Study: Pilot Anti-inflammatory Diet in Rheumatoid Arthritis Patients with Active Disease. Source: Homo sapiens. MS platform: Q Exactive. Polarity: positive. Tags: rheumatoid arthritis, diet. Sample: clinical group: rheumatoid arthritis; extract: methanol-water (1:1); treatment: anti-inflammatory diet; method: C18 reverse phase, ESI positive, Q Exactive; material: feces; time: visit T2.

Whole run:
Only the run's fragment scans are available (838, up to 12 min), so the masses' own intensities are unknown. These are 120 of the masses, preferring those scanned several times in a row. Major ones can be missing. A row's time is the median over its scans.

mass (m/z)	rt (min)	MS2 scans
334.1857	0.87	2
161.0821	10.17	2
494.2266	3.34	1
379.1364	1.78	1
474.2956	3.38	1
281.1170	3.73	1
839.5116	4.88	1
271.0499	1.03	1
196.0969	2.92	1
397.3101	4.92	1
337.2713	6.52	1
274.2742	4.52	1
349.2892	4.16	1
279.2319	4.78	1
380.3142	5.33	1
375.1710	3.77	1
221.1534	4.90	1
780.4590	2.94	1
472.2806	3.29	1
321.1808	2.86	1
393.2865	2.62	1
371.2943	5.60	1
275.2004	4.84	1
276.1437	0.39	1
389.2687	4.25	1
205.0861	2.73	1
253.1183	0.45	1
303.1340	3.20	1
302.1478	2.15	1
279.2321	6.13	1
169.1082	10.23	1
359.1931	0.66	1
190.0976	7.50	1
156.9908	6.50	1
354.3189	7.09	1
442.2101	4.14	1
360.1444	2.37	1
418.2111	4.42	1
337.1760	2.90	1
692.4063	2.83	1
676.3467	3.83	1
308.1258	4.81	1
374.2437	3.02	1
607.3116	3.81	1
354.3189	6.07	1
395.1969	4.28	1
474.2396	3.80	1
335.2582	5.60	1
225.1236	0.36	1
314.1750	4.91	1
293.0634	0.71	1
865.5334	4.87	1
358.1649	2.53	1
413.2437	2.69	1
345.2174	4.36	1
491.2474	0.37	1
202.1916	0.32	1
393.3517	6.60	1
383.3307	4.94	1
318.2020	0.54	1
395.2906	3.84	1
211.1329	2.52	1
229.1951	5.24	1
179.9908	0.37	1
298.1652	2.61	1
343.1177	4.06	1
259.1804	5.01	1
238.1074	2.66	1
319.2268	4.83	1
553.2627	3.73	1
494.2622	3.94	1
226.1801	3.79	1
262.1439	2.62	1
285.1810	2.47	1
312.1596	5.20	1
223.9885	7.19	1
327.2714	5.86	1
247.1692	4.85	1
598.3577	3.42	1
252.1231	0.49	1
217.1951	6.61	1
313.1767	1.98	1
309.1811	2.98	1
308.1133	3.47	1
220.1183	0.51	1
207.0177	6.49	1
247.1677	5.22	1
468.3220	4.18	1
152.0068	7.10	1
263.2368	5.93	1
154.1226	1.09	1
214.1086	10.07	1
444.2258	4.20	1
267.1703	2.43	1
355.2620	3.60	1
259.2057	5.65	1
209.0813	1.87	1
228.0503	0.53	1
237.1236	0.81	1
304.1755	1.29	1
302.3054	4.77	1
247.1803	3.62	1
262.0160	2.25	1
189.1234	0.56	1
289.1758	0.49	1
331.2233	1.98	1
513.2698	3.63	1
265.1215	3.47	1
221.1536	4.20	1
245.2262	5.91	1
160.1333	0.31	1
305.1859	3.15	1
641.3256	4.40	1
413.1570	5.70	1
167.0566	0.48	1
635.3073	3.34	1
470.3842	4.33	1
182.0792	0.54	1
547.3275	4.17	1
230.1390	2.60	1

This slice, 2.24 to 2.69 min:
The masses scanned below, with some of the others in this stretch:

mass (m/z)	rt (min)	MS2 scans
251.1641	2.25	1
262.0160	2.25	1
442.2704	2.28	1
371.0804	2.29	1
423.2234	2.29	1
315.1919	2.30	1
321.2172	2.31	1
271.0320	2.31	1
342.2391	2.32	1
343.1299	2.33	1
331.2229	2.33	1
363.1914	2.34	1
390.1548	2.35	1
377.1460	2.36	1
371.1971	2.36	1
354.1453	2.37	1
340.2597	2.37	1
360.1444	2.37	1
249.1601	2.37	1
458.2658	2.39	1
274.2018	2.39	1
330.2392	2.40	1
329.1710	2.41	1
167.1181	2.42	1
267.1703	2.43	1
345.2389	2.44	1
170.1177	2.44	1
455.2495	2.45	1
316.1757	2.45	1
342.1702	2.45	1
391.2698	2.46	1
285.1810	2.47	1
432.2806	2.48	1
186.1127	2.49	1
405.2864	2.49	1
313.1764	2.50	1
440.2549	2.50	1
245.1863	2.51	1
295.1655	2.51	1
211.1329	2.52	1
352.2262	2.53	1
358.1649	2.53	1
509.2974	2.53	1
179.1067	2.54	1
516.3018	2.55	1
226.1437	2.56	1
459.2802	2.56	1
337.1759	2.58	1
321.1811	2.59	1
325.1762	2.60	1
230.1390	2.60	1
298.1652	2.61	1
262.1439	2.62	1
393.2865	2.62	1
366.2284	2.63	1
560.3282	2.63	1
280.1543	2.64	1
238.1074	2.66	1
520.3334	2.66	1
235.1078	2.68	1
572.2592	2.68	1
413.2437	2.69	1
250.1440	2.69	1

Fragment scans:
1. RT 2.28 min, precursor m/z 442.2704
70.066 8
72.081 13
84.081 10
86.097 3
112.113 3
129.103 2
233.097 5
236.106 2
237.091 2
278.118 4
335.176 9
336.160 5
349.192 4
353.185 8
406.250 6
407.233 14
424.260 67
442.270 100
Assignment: Likely formula C25H35N3O4 ([M+H]+, ion C25H36N3O4+). (p = 0.76).
Fragment ions: 442.270 C25H36N3O4+ precursor | 424.260 C25H34N3O3+ (loss of H2O) | 407.233 C25H31N2O3+ (loss of H2O + NH3) | 406.250 C25H32N3O2+ (loss of 2 H2O) | 349.192 C22H25N2O2+ | 233.097 C17H13O+ | 112.113 C7H14N+ | 86.097 C5H12N+ | 84.081 C5H10N+ | 72.081 C4H10N+ | 70.066 C4H8N+

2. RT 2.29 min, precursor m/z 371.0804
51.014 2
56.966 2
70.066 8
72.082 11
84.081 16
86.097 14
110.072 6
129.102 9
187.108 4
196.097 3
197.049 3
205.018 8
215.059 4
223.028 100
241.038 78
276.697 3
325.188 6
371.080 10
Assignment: Likely metal adduct ion. (p = 0.79)

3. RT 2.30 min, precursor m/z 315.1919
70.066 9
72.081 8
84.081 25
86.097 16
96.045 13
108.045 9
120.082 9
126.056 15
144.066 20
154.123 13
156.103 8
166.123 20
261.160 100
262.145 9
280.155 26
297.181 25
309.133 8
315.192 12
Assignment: Ion formula probably C15H27N2O5+. (p = 0.79).
Fragment ions: 315.192 C15H27N2O5+ precursor | 297.181 C15H25N2O4+ (loss of H2O) | 280.155 C15H22NO4+ (loss of H2O + NH3) | 262.145 C15H20NO3+ (loss of 2 H2O + NH3) | 261.160 C15H21N2O2+ (loss of 3 H2O) | 166.123 C10H16NO+ (loss of C5H11NO4) | 156.103 C8H14NO2+ (loss of C7H13NO3) | 154.123 C9H16NO+ (loss of C6H11NO4) | 144.066 C6H10NO3+ (loss of C9H17NO2) | 126.056 C6H8NO2+ (loss of C9H19NO3) | 120.082 C8H10N+ (loss of C7H17NO5) | 108.045 C6H6NO+ | 96.045 C5H6NO+ | 86.097 C5H12N+ | 84.081 C5H10N+ | 72.081 C4H10N+ | 70.066 C4H8N+

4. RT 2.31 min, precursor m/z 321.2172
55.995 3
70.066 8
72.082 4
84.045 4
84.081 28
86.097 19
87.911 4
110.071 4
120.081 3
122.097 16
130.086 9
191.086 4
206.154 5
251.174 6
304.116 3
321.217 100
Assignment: Composition C18H29N2O3+; not identified further. (p = 0.97).
Fragment ions: 321.217 C18H29N2O3+ precursor | 206.154 C13H20NO+ (loss of C5H9NO2) | 130.086 C6H12NO2+ (loss of C12H17NO) | 122.097 C8H12N+ (loss of C10H17NO3) | 120.081 C8H10N+ | 86.097 C5H12N+ | 84.081 C5H10N+ | 84.045 C4H6NO+ | 72.082 C4H10N+ | 70.066 C4H8N+

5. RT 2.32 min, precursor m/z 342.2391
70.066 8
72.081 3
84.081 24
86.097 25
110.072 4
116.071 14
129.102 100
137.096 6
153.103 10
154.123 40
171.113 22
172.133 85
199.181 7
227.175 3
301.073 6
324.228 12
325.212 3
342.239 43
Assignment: Likely formula C17H31N3O4 ([M+H]+, ion C17H32N3O4+). (p = 0.91). Likely class: Carboxylic acids and derivatives.
Chance of each structure for C17H31N3O4 [M+H]+: CC(=O)NC(CCCCN)C(=O)NCC1(CC(=O)O)CCCCC1 (in silico), p=14% | something else, p=86%
Fragment ions: 342.239 C17H32N3O4+ precursor | 324.228 C17H30N3O3+ (loss of H2O) | 199.181 C11H23N2O+ (loss of C6H9NO3) | 172.133 C9H18NO2+ (loss of C8H14N2O2) | 171.113 C8H15N2O2+ (loss of C9H17NO2) | 154.123 C9H16NO+ (loss of C8H16N2O3) | 153.103 C8H13N2O+ (loss of C9H19NO3) | 137.096 C9H13O+ | 129.102 C6H13N2O+ | 116.071 C5H10NO2+ | 86.097 C5H12N+ | 84.081 C5H10N+ | 70.066 C4H8N+

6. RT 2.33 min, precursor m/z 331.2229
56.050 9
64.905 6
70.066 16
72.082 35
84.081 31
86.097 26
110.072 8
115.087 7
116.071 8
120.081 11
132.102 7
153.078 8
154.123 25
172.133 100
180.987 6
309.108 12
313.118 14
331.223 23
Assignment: Ion formula probably C16H31N2O5+. This ion alone may not settle the call. (p = 0.56).
Fragment ions: 331.223 C16H31N2O5+ precursor | 172.133 C9H18NO2+ (loss of C7H13NO3) | 154.123 C9H16NO+ (loss of C7H15NO4) | 132.102 C6H14NO2+ (loss of C10H17NO3) | 120.081 C8H10N+ | 116.071 C5H10NO2+ | 115.087 C5H11N2O+ | 86.097 C5H12N+ | 84.081 C5H10N+ | 72.082 C4H10N+ | 70.066 C4H8N+ | 56.050 C3H6N+

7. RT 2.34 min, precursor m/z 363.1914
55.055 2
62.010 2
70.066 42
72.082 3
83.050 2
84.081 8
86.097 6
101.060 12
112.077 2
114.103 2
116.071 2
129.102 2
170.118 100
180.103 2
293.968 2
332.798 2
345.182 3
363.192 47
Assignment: Likely formula C19H26N2O5 ([M+H]+, ion C19H27N2O5+). (p = 0.96).
Fragment ions: 363.192 C19H27N2O5+ precursor | 170.118 C9H16NO2+ (loss of C10H11NO3) | 101.060 C5H9O2+ | 86.097 C5H12N+ | 84.081 C5H10N+ | 70.066 C4H8N+

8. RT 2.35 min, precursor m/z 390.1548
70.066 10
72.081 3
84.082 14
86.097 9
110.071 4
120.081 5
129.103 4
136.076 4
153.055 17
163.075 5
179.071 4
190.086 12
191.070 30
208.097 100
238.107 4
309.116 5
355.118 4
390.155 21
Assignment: Ion formula probably C20H24NO7+. (p = 0.81).
Fragment ions: 390.155 C20H24NO7+ precursor | 355.118 C20H19O6+ (loss of H2O + NH3) | 238.107 C12H16NO4+ (loss of C8H8O3) | 208.097 C11H14NO3+ (loss of C9H10O4) | 191.070 C11H11O3+ (loss of C9H13NO4) | 190.086 C11H12NO2+ | 163.075 C10H11O2+ | 153.055 C8H9O3+ | 120.081 C8H10N+ | 86.097 C5H12N+ | 84.082 C5H10N+ | 70.066 C4H8N+

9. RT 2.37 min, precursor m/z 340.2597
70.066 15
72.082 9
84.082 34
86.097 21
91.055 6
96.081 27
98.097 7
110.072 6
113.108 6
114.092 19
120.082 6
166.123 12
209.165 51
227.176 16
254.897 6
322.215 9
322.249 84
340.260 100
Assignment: Composition C18H34N3O3+; not identified further. (p = 0.92).
Fragment ions: 340.260 C18H34N3O3+ precursor | 322.249 C18H32N3O2+ (loss of H2O) | 227.176 C12H23N2O2+ (loss of C6H11NO) | 209.165 C12H21N2O+ (loss of C6H13NO2) | 166.123 C10H16NO+ (loss of C8H18N2O2) | 120.082 C8H10N+ | 114.092 C6H12NO+ | 113.108 C6H13N2+ | 110.072 C5H8N3+ | 98.097 C6H12N+ | 96.081 C6H10N+ | 91.055 C7H7+ | 86.097 C5H12N+ | 84.082 C5H10N+ | 72.082 C4H10N+ | 70.066 C4H8N+

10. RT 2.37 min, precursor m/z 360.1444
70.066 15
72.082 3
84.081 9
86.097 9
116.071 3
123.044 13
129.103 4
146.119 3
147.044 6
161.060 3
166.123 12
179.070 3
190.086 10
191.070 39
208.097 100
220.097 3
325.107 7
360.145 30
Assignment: Composition C19H22NO6+; not identified further. (p = 0.99). Likely class: Flavonoids.
Fragment ions: 360.145 C19H22NO6+ precursor | 325.107 C19H17O5+ (loss of H2O + NH3) | 208.097 C11H14NO3+ (loss of C8H8O3) | 191.070 C11H11O3+ (loss of C8H11NO3) | 190.086 C11H12NO2+ (loss of C8H10O4) | 166.123 C10H16NO+ (loss of C9H6O5) | 147.044 C9H7O2+ | 123.044 C7H7O2+ | 86.097 C5H12N+ | 84.081 C5H10N+ | 70.066 C4H8N+

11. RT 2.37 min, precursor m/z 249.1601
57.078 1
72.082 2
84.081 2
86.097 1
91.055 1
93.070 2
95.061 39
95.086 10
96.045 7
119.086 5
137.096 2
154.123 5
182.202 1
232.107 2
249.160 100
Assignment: Likely formula C14H20N2O2 ([M+H]+, ion C14H21N2O2+). (p = 0.94).
Fragment ions: 249.160 C14H21N2O2+ precursor | 154.123 C9H16NO+ (loss of C5H5NO) | 137.096 C9H13O+ (loss of C5H8N2O) | 119.086 C9H11+ (loss of C5H10N2O2) | 96.045 C5H6NO+ (loss of C9H15NO) | 95.086 C7H11+ (loss of C7H10N2O2) | 95.061 C5H7N2+ (loss of C9H14O2) | 93.070 C7H9+ (loss of C7H12N2O2) | 84.081 C5H10N+ (loss of C9H11NO2) | 72.082 C4H10N+ (loss of C10H11NO2)

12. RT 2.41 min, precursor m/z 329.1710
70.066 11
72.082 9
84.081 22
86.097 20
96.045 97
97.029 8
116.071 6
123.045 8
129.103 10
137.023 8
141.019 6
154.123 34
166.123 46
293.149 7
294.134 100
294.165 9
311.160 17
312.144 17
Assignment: Composition C15H25N2O6+; not identified further. (p = 0.93).
Fragment ions: 312.144 C15H22NO6+ (loss of NH3) | 311.160 C15H23N2O5+ (loss of H2O) | 294.134 C15H20NO5+ (loss of H2O + NH3) | 166.123 C10H16NO+ (loss of C5H9NO5) | 154.123 C9H16NO+ (loss of C6H9NO5) | 141.019 C6H5O4+ (loss of C9H20N2O2) | 137.023 C7H5O3+ (loss of C8H20N2O3) | 129.103 C6H13N2O+ | 123.045 C7H7O2+ | 116.071 C5H10NO2+ | 97.029 C5H5O2+ | 96.045 C5H6NO+ | 86.097 C5H12N+ | 84.081 C5H10N+ | 72.082 C4H10N+ | 70.066 C4H8N+

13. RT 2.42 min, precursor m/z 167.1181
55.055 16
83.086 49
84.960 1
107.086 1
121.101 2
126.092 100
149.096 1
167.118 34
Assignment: Composition C9H15N2O+; not identified further. (p = 1.00).
Fragment ions: 167.118 C9H15N2O+ precursor | 126.092 C7H12NO+ (loss of C2H3N) | 83.086 C6H11+ (loss of C3H4N2O) | 55.055 C4H7+ (loss of C5H8N2O)

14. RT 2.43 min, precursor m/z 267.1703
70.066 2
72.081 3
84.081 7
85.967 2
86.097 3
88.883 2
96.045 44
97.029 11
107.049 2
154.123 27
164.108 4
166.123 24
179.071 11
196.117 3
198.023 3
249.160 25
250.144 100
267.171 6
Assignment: Composition C14H23N2O3+; not identified further. (p = 0.94).
Fragment ions: 267.171 C14H23N2O3+ precursor | 250.144 C14H20NO3+ (loss of NH3) | 249.160 C14H21N2O2+ (loss of H2O) | 179.071 C10H11O3+ (loss of C4H12N2) | 166.123 C10H16NO+ (loss of C4H7NO2) | 154.123 C9H16NO+ (loss of C5H7NO2) | 97.029 C5H5O2+ (loss of C9H18N2O) | 96.045 C5H6NO+ (loss of C9H17NO2) | 84.081 C5H10N+ (loss of C9H13NO3)

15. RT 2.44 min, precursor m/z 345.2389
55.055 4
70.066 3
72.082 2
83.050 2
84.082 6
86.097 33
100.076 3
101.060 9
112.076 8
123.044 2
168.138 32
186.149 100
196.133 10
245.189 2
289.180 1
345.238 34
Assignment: Likely formula C17H32N2O5 ([M+H]+, ion C17H33N2O5+). (p = 0.78). Likely class: Carboxylic acids and derivatives.
Fragment ions: 345.238 C17H33N2O5+ precursor | 196.133 C11H18NO2+ (loss of C6H15NO3) | 186.149 C10H20NO2+ (loss of C7H13NO3) | 168.138 C10H18NO+ (loss of C7H15NO4) | 112.076 C6H10NO+ | 101.060 C5H9O2+ | 86.097 C5H12N+ | 84.082 C5H10N+

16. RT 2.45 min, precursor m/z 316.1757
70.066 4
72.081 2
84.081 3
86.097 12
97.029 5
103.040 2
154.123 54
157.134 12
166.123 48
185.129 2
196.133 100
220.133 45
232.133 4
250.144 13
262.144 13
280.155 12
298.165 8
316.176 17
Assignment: Likely formula C15H25NO6 ([M+H]+, ion C15H26NO6+). (p = 0.85).
Fragment ions: 316.176 C15H26NO6+ precursor | 298.165 C15H24NO5+ (loss of H2O) | 280.155 C15H22NO4+ (loss of 2 H2O) | 262.144 C15H20NO3+ (loss of 3 H2O) | 250.144 C14H20NO3+ | 220.133 C13H18NO2+ | 196.133 C11H18NO2+ (loss of C4H8O4) | 166.123 C10H16NO+ (loss of C5H10O5) | 154.123 C9H16NO+ (loss of C6H10O5) | 97.029 C5H5O2+ | 86.097 C5H12N+

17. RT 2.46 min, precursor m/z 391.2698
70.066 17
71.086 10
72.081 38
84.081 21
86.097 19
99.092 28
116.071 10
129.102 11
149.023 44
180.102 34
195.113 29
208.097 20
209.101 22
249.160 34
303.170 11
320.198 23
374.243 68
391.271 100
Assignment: Ion formula probably C21H35N4O3+. (p = 0.72).
Fragment ions: 391.271 C21H35N4O3+ precursor | 374.243 C21H32N3O3+ (loss of NH3) | 320.198 C17H26N3O3+ (loss of C4H9N) | 303.170 C17H23N2O3+ (loss of C4H12N2) | 249.160 C14H21N2O2+ (loss of C7H14N2O) | 208.097 C11H14NO3+ (loss of C10H21N3) | 195.113 C10H15N2O2+ (loss of C11H20N2O) | 180.102 C10H14NO2+ | 149.023 C8H5O3+ | 129.102 C6H13N2O+ | 116.071 C5H10NO2+ | 99.092 C5H11N2+ | 86.097 C5H12N+ | 84.081 C5H10N+ | 72.081 C4H10N+ | 71.086 C5H11+ | 70.066 C4H8N+

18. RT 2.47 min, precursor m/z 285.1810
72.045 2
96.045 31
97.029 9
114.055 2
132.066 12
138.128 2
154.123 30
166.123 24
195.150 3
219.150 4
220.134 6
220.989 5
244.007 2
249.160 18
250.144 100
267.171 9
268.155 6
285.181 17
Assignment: Likely formula C14H24N2O4 ([M+H]+, ion C14H25N2O4+). (p = 0.73).
Fragment ions: 285.181 C14H25N2O4+ precursor | 268.155 C14H22NO4+ (loss of NH3) | 267.171 C14H23N2O3+ (loss of H2O) | 250.144 C14H20NO3+ (loss of H2O + NH3) | 249.160 C14H21N2O2+ (loss of 2 H2O) | 220.134 C13H18NO2+ | 166.123 C10H16NO+ (loss of C4H9NO3) | 154.123 C9H16NO+ (loss of C5H9NO3) | 132.066 C5H10NO3+ (loss of C9H15NO) | 97.029 C5H5O2+ (loss of C9H20N2O2) | 96.045 C5H6NO+ (loss of C9H19NO3)

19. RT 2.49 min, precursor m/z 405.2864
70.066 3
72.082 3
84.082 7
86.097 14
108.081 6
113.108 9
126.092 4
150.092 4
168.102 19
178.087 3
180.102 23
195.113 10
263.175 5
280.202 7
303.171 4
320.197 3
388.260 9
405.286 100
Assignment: Ion formula probably C22H37N4O3+. (p = 0.78).
Fragment ions: 405.286 C22H37N4O3+ precursor | 388.260 C22H34N3O3+ (loss of NH3) | 320.197 C17H26N3O3+ (loss of C5H11N) | 303.171 C17H23N2O3+ (loss of C5H14N2) | 280.202 C15H26N3O2+ (loss of C7H11NO) | 195.113 C10H15N2O2+ | 180.102 C10H14NO2+ | 178.087 C10H12NO2+ | 168.102 C9H14NO2+ | 150.092 C9H12NO+ | 126.092 C7H12NO+ | 113.108 C6H13N2+ | 108.081 C7H10N+ | 86.097 C5H12N+ | 84.082 C5H10N+ | 72.082 C4H10N+ | 70.066 C4H8N+

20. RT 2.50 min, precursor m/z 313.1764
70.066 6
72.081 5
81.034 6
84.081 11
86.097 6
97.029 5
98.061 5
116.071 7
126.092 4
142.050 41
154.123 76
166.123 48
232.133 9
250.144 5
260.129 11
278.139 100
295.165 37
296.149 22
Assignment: Level 4: C15H24N2O5 | [M+H]+.
Fragment ions: 296.149 C15H22NO5+ (loss of NH3) | 295.165 C15H23N2O4+ (loss of H2O) | 278.139 C15H20NO4+ (loss of H2O + NH3) | 260.129 C15H18NO3+ (loss of 2 H2O + NH3) | 250.144 C14H20NO3+ (loss of CH5NO2) | 232.133 C14H18NO2+ | 166.123 C10H16NO+ (loss of C5H9NO4) | 154.123 C9H16NO+ (loss of C6H9NO4) | 142.050 C6H8NO3+ (loss of C9H17NO2) | 126.092 C7H12NO+ (loss of C8H13NO4) | 116.071 C5H10NO2+ (loss of C10H15NO3) | 98.061 C5H8NO+ | 97.029 C5H5O2+ | 86.097 C5H12N+ | 84.081 C5H10N+ | 81.034 C5H5O+ | 72.081 C4H10N+ | 70.066 C4H8N+

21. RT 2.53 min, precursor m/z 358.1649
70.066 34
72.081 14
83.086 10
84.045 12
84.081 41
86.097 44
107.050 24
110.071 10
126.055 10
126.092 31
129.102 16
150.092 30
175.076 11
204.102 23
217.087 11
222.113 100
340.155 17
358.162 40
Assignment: Composition C20H24NO5+; not identified further. (p = 0.96).
Fragment ions: 358.162 C20H24NO5+ precursor | 340.155 C20H22NO4+ (loss of H2O) | 222.113 C12H16NO3+ (loss of C8H8O2) | 217.087 C13H13O3+ (loss of C7H11NO2) | 204.102 C12H14NO2+ (loss of C8H10O3) | 175.076 C11H11O2+ (loss of C9H13NO3) | 150.092 C9H12NO+ | 126.092 C7H12NO+ | 126.055 C6H8NO2+ | 107.050 C7H7O+ | 86.097 C5H12N+ | 84.081 C5H10N+ | 84.045 C4H6NO+ | 83.086 C6H11+ | 72.081 C4H10N+ | 70.066 C4H8N+

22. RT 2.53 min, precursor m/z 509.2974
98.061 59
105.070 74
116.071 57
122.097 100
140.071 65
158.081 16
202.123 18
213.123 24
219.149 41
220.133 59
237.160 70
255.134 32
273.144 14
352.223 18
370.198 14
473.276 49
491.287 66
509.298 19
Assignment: Ion formula probably C25H41N4O7+. This ion alone may not settle the call. (p = 0.50).
Fragment ions: 509.298 C25H41N4O7+ precursor | 491.287 C25H39N4O6+ (loss of H2O) | 473.276 C25H37N4O5+ (loss of 2 H2O) | 370.198 C17H28N3O6+ (loss of C8H13NO) | 352.223 C18H30N3O4+ (loss of C7H11NO3) | 273.144 C12H21N2O5+ | 255.134 C12H19N2O4+ | 237.160 C13H21N2O2+ | 220.133 C13H18NO2+ | 219.149 C13H19N2O+ | 213.123 C10H17N2O3+ | 202.123 C13H16NO+ | 158.081 C7H12NO3+ | 140.071 C7H10NO2+ | 122.097 C8H12N+ | 116.071 C5H10NO2+ | 105.070 C8H9+ | 98.061 C5H8NO+

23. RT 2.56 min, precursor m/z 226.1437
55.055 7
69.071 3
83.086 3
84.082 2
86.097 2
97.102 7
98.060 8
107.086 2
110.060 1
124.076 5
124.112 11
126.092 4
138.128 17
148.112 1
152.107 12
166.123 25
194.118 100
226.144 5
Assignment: Likely formula C12H19NO3 ([M+H]+, ion C12H20NO3+). (p = 0.88).
Fragment ions: 226.144 C12H20NO3+ precursor | 194.118 C11H16NO2+ (loss of CH4O) | 166.123 C10H16NO+ (loss of C2H4O2) | 152.107 C9H14NO+ (loss of C3H6O2) | 138.128 C9H16N+ (loss of C3H4O3) | 126.092 C7H12NO+ (loss of C5H8O2) | 124.112 C8H14N+ (loss of C4H6O3) | 124.076 C7H10NO+ (loss of C5H10O2) | 98.060 C5H8NO+ (loss of C7H12O2) | 97.102 C7H13+ (loss of C5H7NO3) | 55.055 C4H7+ (loss of C8H13NO3)

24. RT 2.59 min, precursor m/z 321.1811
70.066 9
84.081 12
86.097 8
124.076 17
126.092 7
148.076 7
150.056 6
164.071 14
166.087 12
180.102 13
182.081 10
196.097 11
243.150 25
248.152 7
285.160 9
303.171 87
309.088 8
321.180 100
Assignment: Likely formula C17H24N2O4 ([M+H]+, ion C17H25N2O4+). A better scan would help confirm this. (p = 0.74).
Fragment ions: 321.180 C17H25N2O4+ precursor | 303.171 C17H23N2O3+ (loss of H2O) | 285.160 C17H21N2O2+ (loss of 2 H2O) | 243.150 C15H19N2O+ (loss of C2H6O3) | 196.097 C10H14NO3+ (loss of C7H11NO) | 182.081 C9H12NO3+ (loss of C8H13NO) | 180.102 C10H14NO2+ (loss of C7H11NO2) | 166.087 C9H12NO2+ (loss of C8H13NO2) | 164.071 C9H10NO2+ (loss of C8H15NO2) | 150.056 C8H8NO2+ (loss of C9H17NO2) | 148.076 C9H10NO+ (loss of C8H15NO3) | 126.092 C7H12NO+ (loss of C10H13NO3) | 124.076 C7H10NO+ (loss of C10H15NO3) | 86.097 C5H12N+ | 84.081 C5H10N+ | 70.066 C4H8N+

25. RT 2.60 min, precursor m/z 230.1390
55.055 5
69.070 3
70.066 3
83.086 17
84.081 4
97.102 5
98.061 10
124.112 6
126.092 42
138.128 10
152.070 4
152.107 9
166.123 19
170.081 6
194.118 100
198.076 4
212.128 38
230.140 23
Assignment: Likely formula C11H19NO4 ([M+H]+, ion C11H20NO4+). (p = 0.85).
Fragment ions: 230.140 C11H20NO4+ precursor | 212.128 C11H18NO3+ (loss of H2O) | 194.118 C11H16NO2+ (loss of 2 H2O) | 170.081 C8H12NO3+ (loss of C3H8O) | 166.123 C10H16NO+ (loss of CH2O2 + H2O) | 152.107 C9H14NO+ (loss of C2H6O3) | 152.070 C8H10NO2+ | 138.128 C9H16N+ (loss of C2H4O4) | 126.092 C7H12NO+ (loss of C4H8O3) | 124.112 C8H14N+ (loss of C3H6O4) | 98.061 C5H8NO+ (loss of C6H12O3) | 97.102 C7H13+ (loss of C4H7NO4) | 83.086 C6H11+ (loss of C5H9NO4) | 55.055 C4H7+ (loss of C7H13NO4)

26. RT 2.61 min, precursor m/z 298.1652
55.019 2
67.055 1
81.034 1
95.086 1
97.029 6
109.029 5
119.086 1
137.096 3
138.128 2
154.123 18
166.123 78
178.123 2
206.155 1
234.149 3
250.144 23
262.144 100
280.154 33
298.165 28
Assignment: Composition C15H24NO5+; not identified further. (p = 0.95).
Fragment ions: 298.165 C15H24NO5+ precursor | 280.154 C15H22NO4+ (loss of H2O) | 262.144 C15H20NO3+ (loss of 2 H2O) | 250.144 C14H20NO3+ (loss of CH4O2) | 166.123 C10H16NO+ (loss of C5H8O4) | 154.123 C9H16NO+ (loss of C6H8O4) | 109.029 C6H5O2+ (loss of C9H19NO3) | 97.029 C5H5O2+

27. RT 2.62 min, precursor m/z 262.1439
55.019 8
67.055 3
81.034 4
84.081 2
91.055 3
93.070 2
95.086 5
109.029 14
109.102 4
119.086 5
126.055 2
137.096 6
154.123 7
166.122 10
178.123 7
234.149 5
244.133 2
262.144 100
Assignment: Likely formula C15H19NO3 ([M+H]+, ion C15H20NO3+). (p = 0.82).
Fragment ions: 262.144 C15H20NO3+ precursor | 244.133 C15H18NO2+ (loss of H2O) | 234.149 C14H20NO2+ (loss of CO) | 178.123 C11H16NO+ (loss of C4H4O2) | 166.122 C10H16NO+ (loss of C5H4O2) | 154.123 C9H16NO+ (loss of C6H4O2) | 137.096 C9H13O+ (loss of C6H7NO2) | 126.055 C6H8NO2+ (loss of C9H12O) | 119.086 C9H11+ (loss of C6H9NO3) | 109.102 C8H13+ (loss of C7H7NO3) | 109.029 C6H5O2+ (loss of C9H15NO) | 95.086 C7H11+ (loss of C8H9NO3) | 93.070 C7H9+ (loss of C8H11NO3) | 91.055 C7H7+ (loss of C8H13NO3) | 84.081 C5H10N+ (loss of C10H10O3) | 81.034 C5H5O+ (loss of C10H15NO2) | 67.055 C5H7+ (loss of C10H13NO3) | 55.019 C3H3O+

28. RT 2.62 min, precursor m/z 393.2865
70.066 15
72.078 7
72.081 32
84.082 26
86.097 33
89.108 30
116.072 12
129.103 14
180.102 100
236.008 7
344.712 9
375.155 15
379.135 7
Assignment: Small ions: 129.103 C6H13N2O+, 86.097 C5H12N+, 72.081 C4H10N+. Often a marker: 86.097 (leucine or isoleucine immonium); isomers are possible. Formula candidates: C21H37N4O3+ 0.14.

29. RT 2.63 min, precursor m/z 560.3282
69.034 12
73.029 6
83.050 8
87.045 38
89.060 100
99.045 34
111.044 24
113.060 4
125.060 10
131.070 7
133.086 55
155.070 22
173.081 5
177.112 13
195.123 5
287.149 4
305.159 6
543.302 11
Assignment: Likely formula C24H46O13 ([M+NH4]+, ion C24H50NO13+). (p = 0.98).
Fragment ions: 543.302 C24H47O13+ (loss of NH3) | 305.159 C14H25O7+ | 287.149 C14H23O6+ | 195.123 C8H19O5+ | 177.112 C8H17O4+ | 173.081 C8H13O4+ | 155.070 C8H11O3+ | 133.086 C6H13O3+ | 131.070 C6H11O3+ | 125.060 C7H9O2+ | 113.060 C6H9O2+ | 111.044 C6H7O2+ | 99.045 C5H7O2+ | 89.060 C4H9O2+ | 87.045 C4H7O2+ | 83.050 C5H7O+ | 73.029 C3H5O2+ | 69.034 C4H5O+

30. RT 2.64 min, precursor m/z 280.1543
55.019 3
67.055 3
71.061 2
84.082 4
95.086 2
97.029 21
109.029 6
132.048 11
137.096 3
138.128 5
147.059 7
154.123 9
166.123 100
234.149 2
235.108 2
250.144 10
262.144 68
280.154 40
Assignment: Composition C15H22NO4+; not identified further. (p = 0.99).
Fragment ions: 280.154 C15H22NO4+ precursor | 262.144 C15H20NO3+ (loss of H2O) | 250.144 C14H20NO3+ (loss of CH2O) | 166.123 C10H16NO+ (loss of C5H6O3) | 154.123 C9H16NO+ (loss of C6H6O3) | 138.128 C9H16N+ (loss of C6H6O4) | 109.029 C6H5O2+ (loss of C9H17NO2) | 97.029 C5H5O2+ (loss of C10H17NO2) | 84.082 C5H10N+ (loss of C10H12O4)

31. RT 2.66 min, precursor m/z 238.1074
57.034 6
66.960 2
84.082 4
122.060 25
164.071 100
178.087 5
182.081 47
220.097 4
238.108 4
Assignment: Likely formula C12H15NO4 ([M+H]+, ion C12H16NO4+). (p = 0.95).
Chance of each structure for C12H15NO4 [M+H]+: CCC(=O)Nc1cc(CCC(=O)O)ccc1O (in silico), p=11% | something else, p=89%
Fragment ions: 238.108 C12H16NO4+ precursor | 182.081 C9H12NO3+ (loss of C3H4O) | 178.087 C10H12NO2+ (loss of C2H4O2) | 164.071 C9H10NO2+ (loss of C3H6O2) | 122.060 C7H8NO+ (loss of C5H8O3) | 57.034 C3H5O+ (loss of C9H11NO3)

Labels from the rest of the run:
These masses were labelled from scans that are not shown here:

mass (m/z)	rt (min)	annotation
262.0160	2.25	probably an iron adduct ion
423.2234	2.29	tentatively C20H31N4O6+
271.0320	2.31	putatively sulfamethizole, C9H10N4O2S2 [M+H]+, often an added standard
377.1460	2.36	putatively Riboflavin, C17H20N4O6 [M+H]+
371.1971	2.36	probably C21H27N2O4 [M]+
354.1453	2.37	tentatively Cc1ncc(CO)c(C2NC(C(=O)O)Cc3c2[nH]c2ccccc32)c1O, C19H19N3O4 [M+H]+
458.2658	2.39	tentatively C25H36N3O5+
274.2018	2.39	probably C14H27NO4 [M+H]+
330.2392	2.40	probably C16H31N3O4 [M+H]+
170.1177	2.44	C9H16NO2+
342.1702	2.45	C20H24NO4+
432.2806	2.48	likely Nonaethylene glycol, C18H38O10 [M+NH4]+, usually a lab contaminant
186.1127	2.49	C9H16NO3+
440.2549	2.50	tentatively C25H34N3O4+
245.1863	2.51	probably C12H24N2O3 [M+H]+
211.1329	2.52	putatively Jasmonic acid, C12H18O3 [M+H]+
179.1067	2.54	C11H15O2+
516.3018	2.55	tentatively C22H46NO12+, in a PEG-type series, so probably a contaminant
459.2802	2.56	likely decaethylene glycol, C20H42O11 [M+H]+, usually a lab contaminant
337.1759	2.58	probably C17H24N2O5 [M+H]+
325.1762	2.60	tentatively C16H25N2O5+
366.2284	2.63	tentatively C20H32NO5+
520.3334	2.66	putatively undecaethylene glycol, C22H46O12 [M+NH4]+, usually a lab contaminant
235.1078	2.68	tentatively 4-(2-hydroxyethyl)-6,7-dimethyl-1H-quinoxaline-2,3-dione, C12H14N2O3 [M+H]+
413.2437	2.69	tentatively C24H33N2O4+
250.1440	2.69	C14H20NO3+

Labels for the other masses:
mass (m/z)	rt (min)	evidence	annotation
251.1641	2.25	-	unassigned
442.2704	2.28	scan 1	probably C25H35N3O4 [M+H]+
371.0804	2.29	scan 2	probably a metal adduct ion
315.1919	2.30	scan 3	tentatively C15H27N2O5+
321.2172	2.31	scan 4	C18H29N2O3+
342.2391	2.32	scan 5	probably C17H31N3O4 [M+H]+
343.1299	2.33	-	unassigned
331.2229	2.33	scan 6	tentatively C16H31N2O5+
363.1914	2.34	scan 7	probably C19H26N2O5 [M+H]+
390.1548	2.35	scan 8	tentatively C20H24NO7+
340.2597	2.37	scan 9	C18H34N3O3+
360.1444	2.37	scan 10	C19H22NO6+
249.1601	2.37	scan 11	probably C14H20N2O2 [M+H]+
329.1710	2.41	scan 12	C15H25N2O6+
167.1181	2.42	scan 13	C9H15N2O+
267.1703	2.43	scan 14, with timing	probably [M+H-H2O]+ of the molecule that gives 285.1810 (C14H24N2O4)
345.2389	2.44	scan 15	probably C17H32N2O5 [M+H]+
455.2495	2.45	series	likely a PEG-type polymer or detergent, one of a series 44.026 Da apart in neutral mass
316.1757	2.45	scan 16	probably C15H25NO6 [M+H]+
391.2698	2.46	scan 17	tentatively C21H35N4O3+
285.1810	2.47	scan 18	probably C14H24N2O4 [M+H]+
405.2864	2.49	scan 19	tentatively C22H37N4O3+
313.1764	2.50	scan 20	probably C15H24N2O5 [M+H]+
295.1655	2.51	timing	probably [M+H-H2O]+ of the molecule that gives 313.1764 (C15H24N2O5)
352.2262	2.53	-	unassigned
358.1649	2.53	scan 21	C20H24NO5+
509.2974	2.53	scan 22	tentatively C25H41N4O7+
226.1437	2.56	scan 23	probably C12H19NO3 [M+H]+
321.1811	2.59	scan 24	probably C17H24N2O4 [M+H]+
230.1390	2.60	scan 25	probably C11H19NO4 [M+H]+
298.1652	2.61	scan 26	C15H24NO5+
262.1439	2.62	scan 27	probably C15H19NO3 [M+H]+
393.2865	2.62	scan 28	unassigned
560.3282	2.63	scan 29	probably C24H46O13 [M+NH4]+, in a PEG-type series, so probably a contaminant
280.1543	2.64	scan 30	C15H22NO4+
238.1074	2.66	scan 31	probably C12H15NO4 [M+H]+
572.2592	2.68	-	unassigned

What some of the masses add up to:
- At 2.47 min, 2 masses probably come from one molecule, C14H24N2O4: 285.1810 [M+H]+ and 267.1703 [M+H-H2O]+.
- At 2.50 min, 2 masses probably come from one molecule, C15H24N2O5: 313.1764 [M+H]+ and 295.1655 [M+H-H2O]+.